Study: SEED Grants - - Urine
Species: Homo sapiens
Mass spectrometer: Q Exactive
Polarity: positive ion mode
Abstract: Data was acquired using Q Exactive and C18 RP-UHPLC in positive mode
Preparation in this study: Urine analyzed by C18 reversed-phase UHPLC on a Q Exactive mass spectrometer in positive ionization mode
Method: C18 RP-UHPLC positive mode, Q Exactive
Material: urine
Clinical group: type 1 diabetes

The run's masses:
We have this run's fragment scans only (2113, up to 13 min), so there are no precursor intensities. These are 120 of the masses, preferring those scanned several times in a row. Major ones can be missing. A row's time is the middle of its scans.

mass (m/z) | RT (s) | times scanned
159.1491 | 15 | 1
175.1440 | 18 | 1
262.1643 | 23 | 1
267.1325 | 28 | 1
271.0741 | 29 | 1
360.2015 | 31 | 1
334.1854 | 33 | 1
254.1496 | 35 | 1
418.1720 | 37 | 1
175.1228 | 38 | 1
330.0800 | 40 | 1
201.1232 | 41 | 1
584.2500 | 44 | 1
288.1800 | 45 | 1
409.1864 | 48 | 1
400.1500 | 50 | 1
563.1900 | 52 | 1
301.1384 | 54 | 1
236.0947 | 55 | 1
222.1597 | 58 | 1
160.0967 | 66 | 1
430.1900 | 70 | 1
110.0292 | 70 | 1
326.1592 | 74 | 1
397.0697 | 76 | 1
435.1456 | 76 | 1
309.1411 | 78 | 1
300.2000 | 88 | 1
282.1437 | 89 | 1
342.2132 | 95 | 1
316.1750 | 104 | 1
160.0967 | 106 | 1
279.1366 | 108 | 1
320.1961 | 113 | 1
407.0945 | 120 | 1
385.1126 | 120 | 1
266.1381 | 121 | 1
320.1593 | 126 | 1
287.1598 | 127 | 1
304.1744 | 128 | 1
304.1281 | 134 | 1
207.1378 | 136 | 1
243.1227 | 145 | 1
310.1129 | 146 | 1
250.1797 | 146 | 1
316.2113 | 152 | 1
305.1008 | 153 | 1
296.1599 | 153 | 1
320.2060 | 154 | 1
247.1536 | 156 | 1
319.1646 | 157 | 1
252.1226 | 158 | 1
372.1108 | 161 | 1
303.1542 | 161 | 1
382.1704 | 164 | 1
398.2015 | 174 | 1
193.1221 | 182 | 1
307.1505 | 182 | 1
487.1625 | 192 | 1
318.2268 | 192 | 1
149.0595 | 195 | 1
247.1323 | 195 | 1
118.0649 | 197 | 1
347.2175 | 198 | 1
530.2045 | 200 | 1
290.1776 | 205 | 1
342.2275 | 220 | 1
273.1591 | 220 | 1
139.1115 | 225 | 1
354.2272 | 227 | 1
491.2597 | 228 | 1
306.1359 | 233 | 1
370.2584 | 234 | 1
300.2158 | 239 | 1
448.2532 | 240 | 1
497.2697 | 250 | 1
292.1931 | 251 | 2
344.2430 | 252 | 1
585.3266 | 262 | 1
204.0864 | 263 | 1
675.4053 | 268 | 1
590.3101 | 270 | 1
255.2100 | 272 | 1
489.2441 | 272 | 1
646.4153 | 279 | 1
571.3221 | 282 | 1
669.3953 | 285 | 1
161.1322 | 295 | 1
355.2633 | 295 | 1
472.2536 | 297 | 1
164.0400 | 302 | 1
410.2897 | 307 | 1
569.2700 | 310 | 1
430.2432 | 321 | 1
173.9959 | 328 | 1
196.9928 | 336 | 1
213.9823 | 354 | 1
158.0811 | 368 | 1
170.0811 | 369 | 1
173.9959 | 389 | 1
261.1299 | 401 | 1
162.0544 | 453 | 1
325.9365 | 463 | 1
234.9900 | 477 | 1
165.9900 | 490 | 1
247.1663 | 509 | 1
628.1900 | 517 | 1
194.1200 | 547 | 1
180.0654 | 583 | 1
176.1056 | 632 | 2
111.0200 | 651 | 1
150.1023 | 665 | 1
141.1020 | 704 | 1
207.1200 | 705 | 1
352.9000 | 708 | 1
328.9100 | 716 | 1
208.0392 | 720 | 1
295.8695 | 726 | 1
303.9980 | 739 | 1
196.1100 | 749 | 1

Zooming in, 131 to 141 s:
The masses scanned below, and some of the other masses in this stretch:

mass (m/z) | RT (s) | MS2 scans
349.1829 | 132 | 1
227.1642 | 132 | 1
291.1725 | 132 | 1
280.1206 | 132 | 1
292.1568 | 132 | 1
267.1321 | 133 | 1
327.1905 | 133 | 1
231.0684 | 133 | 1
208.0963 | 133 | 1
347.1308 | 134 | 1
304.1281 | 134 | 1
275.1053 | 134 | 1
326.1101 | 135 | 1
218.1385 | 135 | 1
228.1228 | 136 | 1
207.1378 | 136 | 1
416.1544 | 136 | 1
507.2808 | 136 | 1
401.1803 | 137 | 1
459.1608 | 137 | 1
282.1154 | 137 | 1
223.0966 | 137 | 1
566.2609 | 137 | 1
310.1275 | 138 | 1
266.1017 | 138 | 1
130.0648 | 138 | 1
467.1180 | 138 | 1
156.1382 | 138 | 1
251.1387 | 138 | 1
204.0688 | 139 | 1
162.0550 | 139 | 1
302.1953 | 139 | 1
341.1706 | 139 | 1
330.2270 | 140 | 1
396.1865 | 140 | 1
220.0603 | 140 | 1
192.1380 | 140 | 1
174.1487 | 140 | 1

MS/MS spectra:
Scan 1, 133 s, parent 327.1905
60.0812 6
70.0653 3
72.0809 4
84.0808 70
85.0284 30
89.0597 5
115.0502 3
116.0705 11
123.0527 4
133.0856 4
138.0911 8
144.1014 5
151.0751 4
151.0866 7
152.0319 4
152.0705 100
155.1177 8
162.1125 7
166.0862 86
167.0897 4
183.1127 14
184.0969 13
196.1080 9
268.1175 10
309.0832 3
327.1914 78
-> Tentative composition C16H27N2O5+. This ion alone may not settle the call.
Peak formulas, by exact mass:
327.1914 = precursor
268.1175 = C13H18NO5+ loss of C3H9N
184.0969 = C9H14NO3+ loss of C7H13NO2
183.1127 = C9H15N2O2+ loss of C7H12O3
166.0862 = C9H12NO2+ loss of C7H15NO3
162.1125 = C7H16NO3+ loss of C9H11NO2
155.1177 = C8H15N2O+ loss of C8H12O4
152.0705 = C8H10NO2+ loss of C8H17NO3
151.0866 = C8H11N2O+ loss of C8H16O4
144.1014 = C7H14NO2+ loss of C9H13NO3
138.0911 = C8H12NO+ loss of C8H15NO4
116.0705 = C5H10NO2+
89.0597 = C4H9O2+
85.0284 = C4H5O2+
84.0808 = C5H10N+
60.0812 = C3H10N+

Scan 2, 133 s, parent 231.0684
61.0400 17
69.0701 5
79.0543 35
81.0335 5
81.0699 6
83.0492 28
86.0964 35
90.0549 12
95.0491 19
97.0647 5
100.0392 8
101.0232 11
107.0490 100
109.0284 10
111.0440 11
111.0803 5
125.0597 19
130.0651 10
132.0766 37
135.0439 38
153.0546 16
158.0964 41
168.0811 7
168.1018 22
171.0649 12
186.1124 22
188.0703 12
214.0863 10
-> Low-mass fragments fit 153.0546 C8H9O3+, 130.0651 C9H8N+, 125.0597 C7H9O2+, 111.0803 C7H11O+, 111.0440 C6H7O2+, 109.0284 C6H5O2+, 107.0490 C7H7O+, 101.0232 C4H5O3+, 97.0647 C6H9O+, 95.0491 C6H7O+, 83.0492 C5H7O+, 81.0699 C6H9+, 81.0335 C5H5O+, 79.0543 C6H7+, 69.0701 C5H9+.

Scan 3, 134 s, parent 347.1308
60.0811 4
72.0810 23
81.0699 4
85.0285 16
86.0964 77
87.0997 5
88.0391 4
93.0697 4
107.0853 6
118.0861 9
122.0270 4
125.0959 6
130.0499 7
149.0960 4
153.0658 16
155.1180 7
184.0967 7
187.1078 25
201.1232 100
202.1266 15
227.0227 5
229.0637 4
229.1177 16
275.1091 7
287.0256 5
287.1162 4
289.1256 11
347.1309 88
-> Low-mass fragments fit 155.1180 C8H15N2O+, 153.0658 C7H9N2O2+, 130.0499 C5H8NO3+, 125.0959 C8H13O+, 118.0861 C5H12NO2+, 107.0853 C8H11+, 86.0964 C5H12N+, 85.0285 C4H5O2+, 72.0810 C4H10N+. Ranked ion formulas (unconfirmed): C11H19N6O7+ 0.20.

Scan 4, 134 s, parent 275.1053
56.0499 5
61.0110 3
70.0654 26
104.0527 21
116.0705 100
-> Likely formula C11H18N2O4S ([M+H]+, ion C11H19N2O4S+). Class: Carboxylic acids and derivatives.
Structure candidates for C11H18N2O4S [M+H]+, most likely first:
23% CSCCC(NC=O)C(=O)N1CCCC1C(=O)O (in silico)
77% none of these
Peak formulas, by exact mass:
116.0705 = C5H10NO2+ loss of C6H9NO2S
104.0527 = C4H10NS+ loss of C7H9NO4
70.0654 = C4H8N+
56.0499 = C3H6N+

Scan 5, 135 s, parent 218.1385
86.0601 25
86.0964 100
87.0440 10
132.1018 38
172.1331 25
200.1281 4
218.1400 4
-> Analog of 3-hydroxypentanoyl leucine (CCC(O)CC(=O)NC(CC(C)C)C(=O)O); mass difference -14.0157, -CH2. Formula C10H19NO4, [M+H]+. Suggests one CH2 fewer (demethylated form or lower homolog). The link is tentative.
Peak formulas, by exact mass:
218.1400 = precursor
200.1281 = C10H18NO3+ loss of H2O
172.1331 = C9H18NO2+ loss of CH2O2
132.1018 = C6H14NO2+ loss of C4H6O2
87.0440 = C4H7O2+ loss of C6H13NO2
86.0964 = C5H12N+ loss of C5H8O4
86.0601 = C4H8NO+ loss of C6H12O3

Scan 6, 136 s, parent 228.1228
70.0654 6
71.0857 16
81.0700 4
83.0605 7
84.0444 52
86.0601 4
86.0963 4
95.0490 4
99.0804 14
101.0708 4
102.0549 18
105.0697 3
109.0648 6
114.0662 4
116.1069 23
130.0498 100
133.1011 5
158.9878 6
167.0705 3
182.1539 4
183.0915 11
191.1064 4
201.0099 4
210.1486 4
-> Composition C11H18NO4+; not identified further. Class: Carboxylic acids and derivatives.
Peak formulas, by exact mass:
133.1011 = C10H13+ loss of CH5NO4
130.0498 = C5H8NO3+ loss of C6H10O
116.1069 = C6H14NO+ loss of C5H4O3
109.0648 = C7H9O+ loss of C4H9NO3
102.0549 = C4H8NO2+ loss of C7H10O2
99.0804 = C6H11O+ loss of C5H7NO3
95.0490 = C6H7O+ loss of C5H11NO3
86.0963 = C5H12N+ loss of C6H6O4
84.0444 = C4H6NO+ loss of C7H12O3
81.0700 = C6H9+ loss of C5H9NO4
71.0857 = C5H11+ loss of C6H7NO4
70.0654 = C4H8N+ loss of C7H10O4

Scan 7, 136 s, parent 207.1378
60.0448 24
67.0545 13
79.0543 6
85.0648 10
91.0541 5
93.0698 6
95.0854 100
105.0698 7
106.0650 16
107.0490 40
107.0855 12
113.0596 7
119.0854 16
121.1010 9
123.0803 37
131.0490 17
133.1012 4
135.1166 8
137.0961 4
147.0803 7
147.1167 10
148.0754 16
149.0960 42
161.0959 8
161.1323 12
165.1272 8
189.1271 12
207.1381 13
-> Composition C13H19O2+; not identified further.
Peak formulas, by exact mass:
207.1381 = precursor
189.1271 = C13H17O+ loss of H2O
165.1272 = C11H17O+ loss of C2H2O
161.1323 = C12H17+ loss of CH2O2
161.0959 = C11H13O+ loss of C2H6O
149.0960 = C10H13O+ loss of C3H6O
147.1167 = C11H15+ loss of C2H4O2
147.0803 = C10H11O+ loss of C3H8O
137.0961 = C9H13O+ loss of C4H6O
135.1166 = C10H15+ loss of C3H4O2
133.1012 = C10H13+ loss of C3H6O2
123.0803 = C8H11O+ loss of C5H8O
121.1010 = C9H13+ loss of C4H6O2
119.0854 = C9H11+ loss of C4H8O2
113.0596 = C6H9O2+ loss of C7H10
107.0855 = C8H11+ loss of C5H8O2
107.0490 = C7H7O+ loss of C6H12O
105.0698 = C8H9+ loss of C5H10O2
95.0854 = C7H11+ loss of C6H8O2
93.0698 = C7H9+ loss of C6H10O2
91.0541 = C7H7+ loss of C6H12O2
85.0648 = C5H9O+ loss of C8H10O
79.0543 = C6H7+ loss of C7H12O2
67.0545 = C5H7+ loss of C8H12O2

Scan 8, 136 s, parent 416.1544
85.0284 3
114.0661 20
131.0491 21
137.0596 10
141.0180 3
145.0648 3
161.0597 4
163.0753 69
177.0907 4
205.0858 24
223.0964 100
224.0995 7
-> Likely formula C18H22O10 ([M+NH4]+, ion C18H26NO10+). Class: Organooxygen compounds.
Structure candidates for C18H22O10 [M+NH4]+, most likely first:
25% COc1cc(CC2CCC(=O)O2)ccc1OC1OC(C(=O)O)C(O)C(O)C1O
7% COc1ccc(CC2CCC(=O)O2)cc1OC1OC(C(=O)O)C(O)C(O)C1O
68% none of these
Peak formulas, by exact mass:
223.0964 = C12H15O4+ loss of C6H11NO6
205.0858 = C12H13O3+
177.0907 = C11H13O2+
163.0753 = C10H11O2+
161.0597 = C10H9O2+
137.0596 = C8H9O2+
131.0491 = C9H7O+

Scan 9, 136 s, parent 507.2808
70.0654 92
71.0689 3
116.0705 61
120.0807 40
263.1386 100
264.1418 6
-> Low-mass fragments fit 120.0807 C8H10N+, 116.0705 C5H10NO2+, 70.0654 C4H8N+. Ranked ion formulas (unconfirmed): C25H39N4O7+ 0.22.

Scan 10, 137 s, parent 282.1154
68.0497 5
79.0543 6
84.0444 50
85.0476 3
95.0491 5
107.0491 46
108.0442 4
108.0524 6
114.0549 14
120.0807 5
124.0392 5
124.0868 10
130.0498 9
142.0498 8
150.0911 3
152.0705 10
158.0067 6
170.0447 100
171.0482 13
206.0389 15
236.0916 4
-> Low-mass fragments fit 152.0705 C8H10NO2+, 142.0498 C6H8NO3+, 130.0498 C5H8NO3+, 124.0868 C6H10N3+, 114.0549 C5H8NO2+, 107.0491 C7H7O+, 84.0444 C4H6NO+, 79.0543 C6H7+.

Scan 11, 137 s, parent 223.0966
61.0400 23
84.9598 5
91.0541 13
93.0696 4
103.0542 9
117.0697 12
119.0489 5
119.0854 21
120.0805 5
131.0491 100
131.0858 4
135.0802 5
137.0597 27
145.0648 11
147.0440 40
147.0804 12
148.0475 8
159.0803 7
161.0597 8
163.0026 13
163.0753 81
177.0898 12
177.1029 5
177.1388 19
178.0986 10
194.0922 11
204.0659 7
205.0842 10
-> Likely formula C12H14O4 ([M+H]+, ion C12H15O4+).
Structure candidates for C12H14O4 [M+H]+, most likely first:
11% coniferyl acetate, COc1cc(C=CCOC(C)=O)ccc1O
89% none of these
Peak formulas, by exact mass:
178.0986 = C11H14O2+•
163.0753 = C10H11O2+ loss of C2H4O2
161.0597 = C10H9O2+ loss of C2H6O2
159.0803 = C11H11O+ loss of CH2O2 + H2O
147.0804 = C10H11O+ loss of C2H4O3
147.0440 = C9H7O2+ loss of C3H8O2
145.0648 = C10H9O+ loss of C2H6O3
137.0597 = C8H9O2+ loss of C4H6O2
135.0802 = C9H11O+ loss of C3H4O3
131.0858 = C10H11+ loss of C2H4O4
131.0491 = C9H7O+ loss of C3H8O3
119.0854 = C9H11+ loss of C3H4O4
119.0489 = C8H7O+ loss of C4H8O3
117.0697 = C9H9+ loss of C3H6O4
103.0542 = C8H7+ loss of C4H8O4
93.0696 = C7H9+ loss of C5H6O4
91.0541 = C7H7+ loss of C5H8O4

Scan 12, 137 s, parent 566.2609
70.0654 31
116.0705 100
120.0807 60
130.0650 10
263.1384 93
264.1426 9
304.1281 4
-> Tentative composition C29H36N5O7+.
Peak formulas, by exact mass:
263.1384 = C14H19N2O3+
130.0650 = C9H8N+
120.0807 = C8H10N+
116.0705 = C5H10NO2+
70.0654 = C4H8N+

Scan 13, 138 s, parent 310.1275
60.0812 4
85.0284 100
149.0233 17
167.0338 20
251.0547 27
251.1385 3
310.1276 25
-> Composition C15H20NO6+; not identified further.
Peak formulas, by exact mass:
310.1276 = precursor
251.0547 = C12H11O6+ loss of C3H9N
167.0338 = C8H7O4+ loss of C7H13NO2
149.0233 = C8H5O3+ loss of C7H15NO3
85.0284 = C4H5O2+

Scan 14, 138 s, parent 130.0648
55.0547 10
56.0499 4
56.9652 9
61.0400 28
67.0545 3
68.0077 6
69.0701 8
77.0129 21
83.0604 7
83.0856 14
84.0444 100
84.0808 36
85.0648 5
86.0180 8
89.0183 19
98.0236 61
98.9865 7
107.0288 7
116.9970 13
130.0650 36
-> Tentative composition C9H8N+. May be an in-source fragment. Much of the strong signal is not assigned to this ion.

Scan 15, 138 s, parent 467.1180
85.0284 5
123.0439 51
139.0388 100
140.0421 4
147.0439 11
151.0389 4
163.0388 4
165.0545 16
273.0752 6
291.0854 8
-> [M+H]+ of C21H22O12; a weak lead is Epicatechin-7-glucuronide, O=C(O)C1OC(Oc2cc(O)c3c(c2)OC(c2ccc(O)c(O)c2)C(O)C3)C(O)C(O)C1O or something close to it. Class: Flavonoids.
Structure candidates for C21H22O12 [M+H]+, most likely first:
10% Epicatechin-7-glucuronide, O=C(O)C1OC(Oc2cc(O)c3c(c2)OC(c2ccc(O)c(O)c2)C(O)C3)C(O)C(O)C1O
90% none of these
Peak formulas, by exact mass:
291.0854 = C15H15O6+ loss of C6H8O6
273.0752 = C15H13O5+ loss of C6H10O7
165.0545 = C9H9O3+
151.0389 = C8H7O3+
147.0439 = C9H7O2+
139.0388 = C7H7O3+
123.0439 = C7H7O2+
85.0284 = C4H5O2+

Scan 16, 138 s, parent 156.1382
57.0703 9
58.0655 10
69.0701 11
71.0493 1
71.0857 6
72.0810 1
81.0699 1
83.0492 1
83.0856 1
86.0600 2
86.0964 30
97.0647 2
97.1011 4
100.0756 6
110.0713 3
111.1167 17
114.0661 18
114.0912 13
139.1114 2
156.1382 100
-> A weak lead: FA 9:1 amide, C9H17NO, [M+H]+.
Peak formulas, by exact mass:
156.1382 = precursor
139.1114 = C9H15O+ loss of NH3
114.0912 = C6H12NO+ loss of C3H6
111.1167 = C8H15+ loss of CH3NO
100.0756 = C5H10NO+ loss of C4H8
97.1011 = C7H13+ loss of C2H5NO
97.0647 = C6H9O+ loss of C3H9N
86.0964 = C5H12N+ loss of C4H6O
86.0600 = C4H8NO+ loss of C5H10
83.0856 = C6H11+ loss of C3H7NO
83.0492 = C5H7O+ loss of C4H11N
81.0699 = C6H9+ loss of C3H9NO
71.0857 = C5H11+ loss of C4H7NO
69.0701 = C5H9+ loss of C4H9NO
58.0655 = C3H8N+ loss of C6H10O
57.0703 = C4H9+ loss of C5H9NO

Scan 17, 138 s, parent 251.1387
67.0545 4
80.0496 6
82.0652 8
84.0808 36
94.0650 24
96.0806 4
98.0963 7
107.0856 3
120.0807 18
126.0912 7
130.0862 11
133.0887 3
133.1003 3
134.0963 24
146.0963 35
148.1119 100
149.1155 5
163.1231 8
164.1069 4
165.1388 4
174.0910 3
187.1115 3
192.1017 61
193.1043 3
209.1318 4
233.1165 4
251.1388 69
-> Composition C13H19N2O3+; not identified further.
Peak formulas, by exact mass:
251.1388 = precursor
192.1017 = C11H14NO2+ loss of C2H5NO
165.1388 = C10H17N2+ loss of C3H2O3
163.1231 = C10H15N2+ loss of C3H4O3
148.1119 = C10H14N+ loss of C3H5NO3
146.0963 = C10H12N+ loss of C3H7NO3
134.0963 = C9H12N+ loss of C4H7NO3
130.0862 = C6H12NO2+ loss of C7H7NO
126.0912 = C7H12NO+ loss of C6H7NO2
120.0807 = C8H10N+ loss of C5H9NO3
98.0963 = C6H12N+ loss of C7H7NO3
94.0650 = C6H8N+ loss of C7H11NO3
84.0808 = C5H10N+ loss of C8H9NO3
82.0652 = C5H8N+ loss of C8H11NO3
80.0496 = C5H6N+ loss of C8H13NO3

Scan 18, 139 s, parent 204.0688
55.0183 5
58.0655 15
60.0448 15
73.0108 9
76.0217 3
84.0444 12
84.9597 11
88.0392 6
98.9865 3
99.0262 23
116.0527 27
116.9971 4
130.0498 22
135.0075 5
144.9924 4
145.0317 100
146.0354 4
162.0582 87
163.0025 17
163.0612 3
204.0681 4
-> Composition C8H14NO3S+; not identified further. Class: Carboxylic acids and derivatives.
Peak formulas, by exact mass:
204.0681 = precursor
162.0582 = C6H12NO2S+ loss of C2H2O
145.0317 = C6H9O2S+ loss of C2H5NO
130.0498 = C5H8NO3+ loss of C3H6S
116.0527 = C5H10NS+ loss of C3H4O3
99.0262 = C5H7S+ loss of C3H7NO3
88.0392 = C3H6NO2+ loss of C5H8OS
84.0444 = C4H6NO+ loss of C4H8O2S
73.0108 = C3H5S+ loss of C5H9NO3
60.0448 = C2H6NO+ loss of C6H8O2S
58.0655 = C3H8N+ loss of C5H6O3S
55.0183 = C3H3O+ loss of C5H11NO2S

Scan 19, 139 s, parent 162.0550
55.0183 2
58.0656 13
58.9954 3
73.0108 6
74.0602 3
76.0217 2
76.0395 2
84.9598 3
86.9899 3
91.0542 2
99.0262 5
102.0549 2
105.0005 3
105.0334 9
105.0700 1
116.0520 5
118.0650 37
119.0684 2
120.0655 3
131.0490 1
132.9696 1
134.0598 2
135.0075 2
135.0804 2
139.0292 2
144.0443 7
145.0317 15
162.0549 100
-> Likely formula C9H7NO2 ([M+H]+, ion C9H8NO2+).
Peak formulas, by exact mass:
162.0549 = precursor
144.0443 = C9H6NO+ loss of H2O
134.0598 = C8H8NO+ loss of CO
118.0650 = C8H8N+ loss of CO2
105.0334 = C7H5O+ loss of C2H3NO
91.0542 = C7H7+ loss of C2HNO2
55.0183 = C3H3O+ loss of C6H5NO

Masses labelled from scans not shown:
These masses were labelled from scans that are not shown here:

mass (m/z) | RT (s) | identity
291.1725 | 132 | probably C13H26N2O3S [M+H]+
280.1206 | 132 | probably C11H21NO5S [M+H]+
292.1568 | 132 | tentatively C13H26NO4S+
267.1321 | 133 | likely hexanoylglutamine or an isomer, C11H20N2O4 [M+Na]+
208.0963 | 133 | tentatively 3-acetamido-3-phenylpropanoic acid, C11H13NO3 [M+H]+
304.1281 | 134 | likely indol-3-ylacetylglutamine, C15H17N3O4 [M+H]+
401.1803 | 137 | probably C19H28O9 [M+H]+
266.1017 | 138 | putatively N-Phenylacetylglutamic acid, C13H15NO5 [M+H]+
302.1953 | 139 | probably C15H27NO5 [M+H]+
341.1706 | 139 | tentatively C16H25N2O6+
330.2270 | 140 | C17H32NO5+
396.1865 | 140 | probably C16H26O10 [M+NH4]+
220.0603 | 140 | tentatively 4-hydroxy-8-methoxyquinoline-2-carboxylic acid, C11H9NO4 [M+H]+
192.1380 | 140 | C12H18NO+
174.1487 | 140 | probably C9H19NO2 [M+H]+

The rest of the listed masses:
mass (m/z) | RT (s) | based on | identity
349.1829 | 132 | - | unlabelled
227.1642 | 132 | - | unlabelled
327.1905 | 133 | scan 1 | tentatively C16H27N2O5+
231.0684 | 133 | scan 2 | unlabelled
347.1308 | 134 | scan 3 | unlabelled
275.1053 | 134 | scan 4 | probably C11H18N2O4S [M+H]+
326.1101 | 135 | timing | probably [M+Na]+ of the molecule that gives 304.1281 (likely indol-3-ylacetylglutamine)
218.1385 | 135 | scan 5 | probably C10H19NO4 [M+H]+
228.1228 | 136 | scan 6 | C11H18NO4+
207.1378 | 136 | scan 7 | C13H19O2+
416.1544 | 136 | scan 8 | probably C18H22O10 [M+NH4]+
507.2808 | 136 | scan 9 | unlabelled
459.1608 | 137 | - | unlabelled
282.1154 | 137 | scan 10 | unlabelled
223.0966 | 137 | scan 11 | probably C12H14O4 [M+H]+
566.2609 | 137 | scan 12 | tentatively C29H36N5O7+
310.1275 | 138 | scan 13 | C15H20NO6+
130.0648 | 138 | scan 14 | tentatively C9H8N+ (the spectrum may be mixed)
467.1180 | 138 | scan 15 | tentatively Epicatechin-7-glucuronide or an isomer, C21H22O12 [M+H]+
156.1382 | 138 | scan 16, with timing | tentatively FA 9:1 amide, C9H17NO [M+H]+, though it may just be [M+H-H2O]+ of the molecule that gives 174.1487 (C9H19NO2)
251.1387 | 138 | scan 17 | C13H19N2O3+
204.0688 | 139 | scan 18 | C8H14NO3S+
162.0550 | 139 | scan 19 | probably C9H7NO2 [M+H]+

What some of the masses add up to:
- At 134 s, 2 masses probably come from one molecule, likely indol-3-ylacetylglutamine (C15H17N3O4): 304.1281 [M+H]+ and 326.1101 [M+Na]+.